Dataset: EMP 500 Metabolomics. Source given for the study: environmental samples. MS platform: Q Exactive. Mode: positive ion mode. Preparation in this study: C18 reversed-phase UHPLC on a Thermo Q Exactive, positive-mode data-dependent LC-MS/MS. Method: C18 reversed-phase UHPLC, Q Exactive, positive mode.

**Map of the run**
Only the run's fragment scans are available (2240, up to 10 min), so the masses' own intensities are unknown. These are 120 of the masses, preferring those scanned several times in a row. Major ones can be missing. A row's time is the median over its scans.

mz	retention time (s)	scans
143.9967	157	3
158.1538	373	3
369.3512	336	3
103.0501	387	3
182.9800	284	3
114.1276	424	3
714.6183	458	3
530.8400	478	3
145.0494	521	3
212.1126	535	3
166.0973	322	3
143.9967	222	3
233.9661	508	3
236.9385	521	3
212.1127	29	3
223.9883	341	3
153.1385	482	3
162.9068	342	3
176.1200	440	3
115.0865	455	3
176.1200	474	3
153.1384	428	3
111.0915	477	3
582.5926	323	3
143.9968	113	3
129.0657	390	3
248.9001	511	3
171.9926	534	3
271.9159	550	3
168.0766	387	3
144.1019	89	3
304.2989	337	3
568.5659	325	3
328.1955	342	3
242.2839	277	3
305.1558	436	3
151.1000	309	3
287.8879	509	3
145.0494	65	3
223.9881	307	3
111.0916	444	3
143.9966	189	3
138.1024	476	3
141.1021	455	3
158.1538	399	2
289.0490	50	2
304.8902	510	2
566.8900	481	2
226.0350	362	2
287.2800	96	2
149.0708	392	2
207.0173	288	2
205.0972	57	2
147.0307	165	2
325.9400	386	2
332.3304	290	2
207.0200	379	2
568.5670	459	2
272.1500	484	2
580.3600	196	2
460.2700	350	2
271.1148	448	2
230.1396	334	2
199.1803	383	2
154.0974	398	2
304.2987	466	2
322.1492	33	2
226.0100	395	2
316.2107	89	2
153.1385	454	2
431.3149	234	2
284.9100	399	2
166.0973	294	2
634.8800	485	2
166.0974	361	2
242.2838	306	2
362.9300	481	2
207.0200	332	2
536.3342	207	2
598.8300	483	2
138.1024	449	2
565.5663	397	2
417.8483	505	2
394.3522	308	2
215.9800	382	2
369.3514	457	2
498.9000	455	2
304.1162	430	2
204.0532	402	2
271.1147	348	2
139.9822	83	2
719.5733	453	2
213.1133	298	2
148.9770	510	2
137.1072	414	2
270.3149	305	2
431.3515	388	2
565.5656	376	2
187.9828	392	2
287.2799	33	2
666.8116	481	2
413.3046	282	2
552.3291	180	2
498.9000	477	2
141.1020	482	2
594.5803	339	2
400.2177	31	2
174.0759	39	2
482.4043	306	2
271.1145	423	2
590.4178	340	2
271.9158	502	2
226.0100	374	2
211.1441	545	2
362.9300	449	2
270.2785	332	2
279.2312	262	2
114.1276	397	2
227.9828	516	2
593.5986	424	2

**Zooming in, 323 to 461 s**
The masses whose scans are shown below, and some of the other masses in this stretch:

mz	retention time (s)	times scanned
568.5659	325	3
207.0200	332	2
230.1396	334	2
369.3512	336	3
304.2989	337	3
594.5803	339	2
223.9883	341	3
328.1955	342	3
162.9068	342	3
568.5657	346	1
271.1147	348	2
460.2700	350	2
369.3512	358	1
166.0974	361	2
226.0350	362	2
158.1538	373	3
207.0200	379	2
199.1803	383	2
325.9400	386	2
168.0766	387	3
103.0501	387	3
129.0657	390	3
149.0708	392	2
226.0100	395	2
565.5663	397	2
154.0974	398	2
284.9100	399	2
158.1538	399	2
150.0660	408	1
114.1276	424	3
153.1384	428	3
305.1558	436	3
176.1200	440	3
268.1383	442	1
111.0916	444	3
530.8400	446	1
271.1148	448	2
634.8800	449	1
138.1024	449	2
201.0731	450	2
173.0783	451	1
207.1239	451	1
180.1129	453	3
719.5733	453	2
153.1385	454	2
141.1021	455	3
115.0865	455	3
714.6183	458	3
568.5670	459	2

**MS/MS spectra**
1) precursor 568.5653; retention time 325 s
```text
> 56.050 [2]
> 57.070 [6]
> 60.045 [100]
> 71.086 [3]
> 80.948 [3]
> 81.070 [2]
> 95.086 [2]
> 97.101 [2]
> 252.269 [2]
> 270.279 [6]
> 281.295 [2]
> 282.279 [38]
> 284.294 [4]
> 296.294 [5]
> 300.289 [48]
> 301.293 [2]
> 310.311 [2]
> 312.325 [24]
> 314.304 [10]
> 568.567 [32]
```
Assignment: Composition C36H74NO3+; not identified further.
Ranked candidates for C36H75NO4 [M+H-H2O]+: CCCCCCCCCCCCCCCCCC(O)NC(CO)C(O)C(O)CCCCCCCCCCCCCC (in silico), p=0.17 | not listed, p=0.83
Fragment ions: 57.070: C4H9+ | 60.045: C2H6NO+ | 270.279: C17H36NO+ | 282.279: C18H36NO+ | 296.294: C19H38NO+ | 300.289: C18H38NO2+ | 312.325: C20H42NO+ | 314.304: C19H40NO2+ | 568.567: precursor

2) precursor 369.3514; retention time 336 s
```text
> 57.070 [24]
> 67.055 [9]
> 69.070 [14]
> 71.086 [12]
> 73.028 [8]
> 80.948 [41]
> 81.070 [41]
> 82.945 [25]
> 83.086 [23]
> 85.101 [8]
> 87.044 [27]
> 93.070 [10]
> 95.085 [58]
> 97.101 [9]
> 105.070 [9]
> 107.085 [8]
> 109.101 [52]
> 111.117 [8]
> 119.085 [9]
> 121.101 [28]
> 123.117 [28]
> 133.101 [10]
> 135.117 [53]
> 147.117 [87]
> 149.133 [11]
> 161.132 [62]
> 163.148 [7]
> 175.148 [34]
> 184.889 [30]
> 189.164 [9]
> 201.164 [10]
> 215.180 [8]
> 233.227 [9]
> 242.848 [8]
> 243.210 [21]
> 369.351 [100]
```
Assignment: Composition C27H45+; not identified further.
Fragment ions: 57.070: C4H9+ | 67.055: C5H7+ | 69.070: C5H9+ | 71.086: C5H11+ | 81.070: C6H9+ | 83.086: C6H11+ | 85.101: C6H13+ | 93.070: C7H9+ | 95.085: C7H11+ | 97.101: C7H13+ | 105.070: C8H9+ | 107.085: C8H11+ | 109.101: C8H13+ | 111.117: C8H15+ | 119.085: C9H11+ | 121.101: C9H13+ | 123.117: C9H15+ | 133.101: C10H13+ | 135.117: C10H15+ | 147.117: C11H15+ | 149.133: C11H17+ | 161.132: C12H17+ | 163.148: C12H19+ | 175.148: C13H19+ (loss of C14H26) | 189.164: C14H21+ (loss of C13H24) | 201.164: C15H21+ (loss of C12H24) | 215.180: C16H23+ (loss of C11H22) | 233.227: C17H29+ (loss of C10H16) | 243.210: C18H27+ (loss of C9H18) | 369.351: precursor

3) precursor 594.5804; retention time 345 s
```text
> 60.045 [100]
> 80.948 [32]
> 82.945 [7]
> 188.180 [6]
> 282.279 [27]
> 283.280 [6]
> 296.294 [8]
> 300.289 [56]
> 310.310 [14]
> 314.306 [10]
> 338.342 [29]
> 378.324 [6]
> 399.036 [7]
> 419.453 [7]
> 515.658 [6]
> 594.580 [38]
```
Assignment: C38H76NO3+; most likely C38H77NO4 as [M+H-H2O]+. No structure assigned. Class: Sphingolipids.
Fragment ions: 60.045: C2H6NO+ | 282.279: C18H36NO+ | 296.294: C19H38NO+ | 300.289: C18H38NO2+ | 310.310: C20H40NO+ | 314.306: C19H40NO2+ | 338.342: C22H44NO+ | 594.580: precursor

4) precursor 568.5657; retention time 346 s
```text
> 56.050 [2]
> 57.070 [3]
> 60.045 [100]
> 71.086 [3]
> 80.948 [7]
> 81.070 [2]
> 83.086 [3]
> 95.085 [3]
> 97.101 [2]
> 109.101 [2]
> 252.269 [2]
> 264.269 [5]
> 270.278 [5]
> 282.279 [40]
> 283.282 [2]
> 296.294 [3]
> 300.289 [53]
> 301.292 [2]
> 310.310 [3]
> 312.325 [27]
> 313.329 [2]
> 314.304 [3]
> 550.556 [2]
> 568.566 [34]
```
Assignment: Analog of Cer 36:0;O3; mass difference -15.9949, -O. Likely C36H73NO3, observed as [M+H]+. The scaffold is a hypothesis.
Fragment ions: 60.045: C2H6NO+ | 264.269: C18H34N+ | 270.278: C17H36NO+ | 282.279: C18H36NO+ | 300.289: C18H38NO2+ | 550.556: C36H72NO2+ (loss of H2O) | 568.566: precursor

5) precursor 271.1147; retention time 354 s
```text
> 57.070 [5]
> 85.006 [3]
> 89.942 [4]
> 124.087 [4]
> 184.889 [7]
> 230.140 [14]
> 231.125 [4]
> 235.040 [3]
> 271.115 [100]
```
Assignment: Reads as inorganic or metal-containing ion. A better scan would help confirm this.

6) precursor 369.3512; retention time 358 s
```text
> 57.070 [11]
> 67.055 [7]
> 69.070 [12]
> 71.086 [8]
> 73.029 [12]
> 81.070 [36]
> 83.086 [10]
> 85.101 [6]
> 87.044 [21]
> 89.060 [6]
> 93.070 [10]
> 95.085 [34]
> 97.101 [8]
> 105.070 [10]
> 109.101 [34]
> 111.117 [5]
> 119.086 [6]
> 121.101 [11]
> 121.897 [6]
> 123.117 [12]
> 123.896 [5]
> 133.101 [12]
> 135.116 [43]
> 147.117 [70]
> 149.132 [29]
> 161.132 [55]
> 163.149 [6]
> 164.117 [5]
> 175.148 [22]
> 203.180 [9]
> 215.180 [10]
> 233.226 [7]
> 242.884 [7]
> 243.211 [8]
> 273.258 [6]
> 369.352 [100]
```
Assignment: Composition C27H45+; not identified further. Class: Steroids and steroid derivatives.
Fragment ions: 57.070: C4H9+ | 67.055: C5H7+ | 69.070: C5H9+ | 71.086: C5H11+ | 81.070: C6H9+ | 83.086: C6H11+ | 85.101: C6H13+ | 93.070: C7H9+ | 95.085: C7H11+ | 97.101: C7H13+ | 105.070: C8H9+ | 109.101: C8H13+ | 111.117: C8H15+ | 119.086: C9H11+ | 121.101: C9H13+ | 123.117: C9H15+ | 133.101: C10H13+ | 135.116: C10H15+ | 147.117: C11H15+ | 149.132: C11H17+ | 161.132: C12H17+ | 163.149: C12H19+ | 175.148: C13H19+ (loss of C14H26) | 203.180: C15H23+ (loss of C12H22) | 215.180: C16H23+ (loss of C11H22) | 233.226: C17H29+ (loss of C10H16) | 243.211: C18H27+ (loss of C9H18) | 273.258: C20H33+ (loss of C7H12) | 369.352: precursor

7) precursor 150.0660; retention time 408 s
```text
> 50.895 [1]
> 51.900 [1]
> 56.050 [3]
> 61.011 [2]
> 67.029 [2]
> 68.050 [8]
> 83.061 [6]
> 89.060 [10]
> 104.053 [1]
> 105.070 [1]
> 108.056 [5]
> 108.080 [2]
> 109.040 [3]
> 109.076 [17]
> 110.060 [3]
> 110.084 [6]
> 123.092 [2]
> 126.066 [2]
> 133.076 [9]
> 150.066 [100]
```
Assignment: Composition C7H8N3O+; not identified further. A better scan would help confirm this.

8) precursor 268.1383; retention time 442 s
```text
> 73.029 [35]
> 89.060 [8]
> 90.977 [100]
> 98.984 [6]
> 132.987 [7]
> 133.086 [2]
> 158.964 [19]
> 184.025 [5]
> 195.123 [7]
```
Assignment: Fragments with one fitting formula: 89.060 C4H9O2+, 73.029 C3H5O2+. Formula: undetermined. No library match.

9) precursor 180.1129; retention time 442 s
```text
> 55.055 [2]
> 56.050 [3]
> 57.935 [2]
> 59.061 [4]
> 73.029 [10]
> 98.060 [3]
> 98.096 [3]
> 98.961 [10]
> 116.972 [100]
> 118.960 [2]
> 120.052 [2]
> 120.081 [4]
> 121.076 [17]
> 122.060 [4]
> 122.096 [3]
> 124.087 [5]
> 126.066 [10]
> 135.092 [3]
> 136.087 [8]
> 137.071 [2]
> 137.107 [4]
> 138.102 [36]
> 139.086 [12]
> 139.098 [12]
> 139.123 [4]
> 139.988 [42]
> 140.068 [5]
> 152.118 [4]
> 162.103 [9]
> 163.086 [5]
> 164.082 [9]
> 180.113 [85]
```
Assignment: C9H14N3O+; most likely C9H13N3O as [M+H]+. No structure assigned.

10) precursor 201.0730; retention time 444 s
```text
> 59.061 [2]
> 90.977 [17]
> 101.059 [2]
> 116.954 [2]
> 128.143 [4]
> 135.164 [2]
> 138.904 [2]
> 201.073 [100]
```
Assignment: Formula: undetermined. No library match.

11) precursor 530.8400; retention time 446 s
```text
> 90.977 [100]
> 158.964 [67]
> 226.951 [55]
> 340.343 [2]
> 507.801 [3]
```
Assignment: Probably not a sample metabolite as such: salt cluster ion, C5H9O12Cl2Na7K+.

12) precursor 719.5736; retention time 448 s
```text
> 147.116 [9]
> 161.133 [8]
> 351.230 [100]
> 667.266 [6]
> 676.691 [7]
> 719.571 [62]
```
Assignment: Likely the lipid CE 22:6 (C49H76O2, [M+Na]+).
Fragment ions: 147.116: C11H15+ | 161.133: C12H17+ | 351.230: C22H32NaO2+ | 719.571: precursor

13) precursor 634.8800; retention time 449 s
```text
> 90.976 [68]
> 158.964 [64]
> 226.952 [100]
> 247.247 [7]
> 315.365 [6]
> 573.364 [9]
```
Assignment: Reads as salt cluster ion.

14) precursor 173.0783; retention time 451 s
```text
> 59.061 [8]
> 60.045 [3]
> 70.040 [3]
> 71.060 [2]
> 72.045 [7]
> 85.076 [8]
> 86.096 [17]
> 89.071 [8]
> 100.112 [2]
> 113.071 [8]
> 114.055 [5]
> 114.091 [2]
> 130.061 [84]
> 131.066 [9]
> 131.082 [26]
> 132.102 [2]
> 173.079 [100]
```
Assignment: Fragments with one fitting formula: 131.082 C5H11N2O2+, 114.055 C5H8NO2+, 113.071 C5H9N2O+. Formula: undetermined. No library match.

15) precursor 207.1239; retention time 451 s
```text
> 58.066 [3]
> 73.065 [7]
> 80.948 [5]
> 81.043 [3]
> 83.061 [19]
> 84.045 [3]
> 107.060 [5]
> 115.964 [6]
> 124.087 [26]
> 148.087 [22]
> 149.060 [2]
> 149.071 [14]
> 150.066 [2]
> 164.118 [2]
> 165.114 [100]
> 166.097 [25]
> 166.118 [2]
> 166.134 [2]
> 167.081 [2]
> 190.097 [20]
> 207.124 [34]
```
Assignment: C10H15N4O+; most likely C10H14N4O as [M+H]+. No structure assigned.
Fragment ions: 73.065: C4H9O+ (loss of C6H6N4) | 83.061: C4H7N2+ (loss of C6H8N2O) | 107.060: C6H7N2+ (loss of C4H8N2O) | 124.087: C6H10N3+ (loss of C4H5NO) | 148.087: C8H10N3+ (loss of C2H5NO) | 149.071: C8H9N2O+ (loss of C2H6N2) | 165.114: C8H13N4+ (loss of C2H2O) | 166.097: C8H12N3O+ (loss of C2H3N) | 190.097: C10H12N3O+ (loss of NH3) | 207.124: precursor

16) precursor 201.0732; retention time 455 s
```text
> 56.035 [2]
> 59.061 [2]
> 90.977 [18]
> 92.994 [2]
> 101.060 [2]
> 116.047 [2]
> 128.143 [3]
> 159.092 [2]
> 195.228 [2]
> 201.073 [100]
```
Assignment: Best ion formula, uncertain: C7H14NaO5+. A better scan would help confirm this.

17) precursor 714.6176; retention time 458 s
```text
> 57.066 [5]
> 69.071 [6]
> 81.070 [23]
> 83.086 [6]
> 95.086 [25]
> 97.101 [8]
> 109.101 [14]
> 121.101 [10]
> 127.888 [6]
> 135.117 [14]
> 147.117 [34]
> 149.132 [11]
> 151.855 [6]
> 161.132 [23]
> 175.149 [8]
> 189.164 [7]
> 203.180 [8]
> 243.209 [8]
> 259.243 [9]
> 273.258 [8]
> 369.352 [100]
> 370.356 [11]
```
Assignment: Comes out with scan 12, and the two masses fit one molecule, C49H76O2, as [M+Na]+ there and [M+NH4]+ here. Fragments are those of a cholesteryl ester. Mass fits CE 22:6, C49H76O2, as [M+NH4]+. The chain is known only by its carbons and double bonds.
Fragment ions: 69.071: C5H9+ | 81.070: C6H9+ | 83.086: C6H11+ | 95.086: C7H11+ | 97.101: C7H13+ | 109.101: C8H13+ | 121.101: C9H13+ | 135.117: C10H15+ | 147.117: C11H15+ | 149.132: C11H17+ | 161.132: C12H17+ | 175.149: C13H19+ | 189.164: C14H21+ | 203.180: C15H23+ | 243.209: C18H27+ | 259.243: C19H31+ | 273.258: C20H33+ | 369.352: C27H45+

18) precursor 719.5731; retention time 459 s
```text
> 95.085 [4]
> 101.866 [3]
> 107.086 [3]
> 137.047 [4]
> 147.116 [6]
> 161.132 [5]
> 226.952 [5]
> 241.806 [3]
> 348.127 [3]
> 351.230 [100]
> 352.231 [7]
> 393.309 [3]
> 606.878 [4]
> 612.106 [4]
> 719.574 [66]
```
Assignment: Likely the lipid CE 22:6 (C49H76O2, [M+Na]+).
Fragment ions: 147.116: C11H15+ | 161.132: C12H17+ | 351.230: C22H32NaO2+ | 719.574: precursor

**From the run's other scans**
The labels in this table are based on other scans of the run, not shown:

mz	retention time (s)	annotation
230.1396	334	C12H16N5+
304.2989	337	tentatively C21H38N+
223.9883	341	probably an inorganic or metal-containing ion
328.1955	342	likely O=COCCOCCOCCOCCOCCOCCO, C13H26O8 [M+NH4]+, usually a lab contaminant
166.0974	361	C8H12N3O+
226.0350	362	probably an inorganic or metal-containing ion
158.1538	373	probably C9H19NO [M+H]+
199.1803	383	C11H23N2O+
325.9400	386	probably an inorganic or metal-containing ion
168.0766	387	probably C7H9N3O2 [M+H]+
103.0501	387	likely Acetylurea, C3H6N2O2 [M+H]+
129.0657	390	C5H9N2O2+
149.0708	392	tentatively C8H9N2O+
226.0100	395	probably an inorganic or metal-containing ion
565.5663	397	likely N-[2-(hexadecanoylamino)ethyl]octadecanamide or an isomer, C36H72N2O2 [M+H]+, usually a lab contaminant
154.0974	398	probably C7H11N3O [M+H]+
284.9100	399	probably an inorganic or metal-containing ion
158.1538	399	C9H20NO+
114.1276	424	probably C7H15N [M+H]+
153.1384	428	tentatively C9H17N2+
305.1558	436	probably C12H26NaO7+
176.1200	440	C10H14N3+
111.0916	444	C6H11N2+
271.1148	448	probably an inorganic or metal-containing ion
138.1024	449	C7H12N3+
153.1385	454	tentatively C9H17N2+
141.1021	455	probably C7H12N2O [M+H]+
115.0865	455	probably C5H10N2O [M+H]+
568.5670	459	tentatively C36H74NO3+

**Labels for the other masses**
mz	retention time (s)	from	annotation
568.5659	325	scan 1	C36H74NO3+
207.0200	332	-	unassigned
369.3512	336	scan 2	C27H45+
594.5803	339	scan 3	probably C38H77NO4 [M+H-H2O]+
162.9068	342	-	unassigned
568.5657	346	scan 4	probably C36H73NO3 [M+H]+
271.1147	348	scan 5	probably an inorganic or metal-containing ion
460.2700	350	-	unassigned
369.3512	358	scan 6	C27H45+
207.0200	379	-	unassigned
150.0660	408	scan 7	probably C7H8N3O+
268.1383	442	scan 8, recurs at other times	unassigned (perhaps background, or a peak's tail)
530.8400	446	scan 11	probably a salt cluster ion
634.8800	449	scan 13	probably a salt cluster ion
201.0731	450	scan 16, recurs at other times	tentatively C7H14NaO5+ (perhaps background, or a peak's tail)
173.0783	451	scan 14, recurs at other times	unassigned (perhaps background, or a peak's tail)
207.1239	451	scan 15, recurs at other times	probably C10H14N4O [M+H]+ (perhaps background, or a peak's tail)
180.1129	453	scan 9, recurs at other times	probably C9H13N3O [M+H]+ (perhaps background, or a peak's tail)
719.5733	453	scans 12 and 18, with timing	probably [M+Na]+ of the molecule that gives 714.6183 (CE 22:6)
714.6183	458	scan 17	CE 22:6, C49H76O2 [M+NH4]+

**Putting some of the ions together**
- At 458 s, 2 masses probably come from one molecule, CE 22:6 (C49H76O2): 714.6183 [M+NH4]+ and 719.5733 [M+Na]+.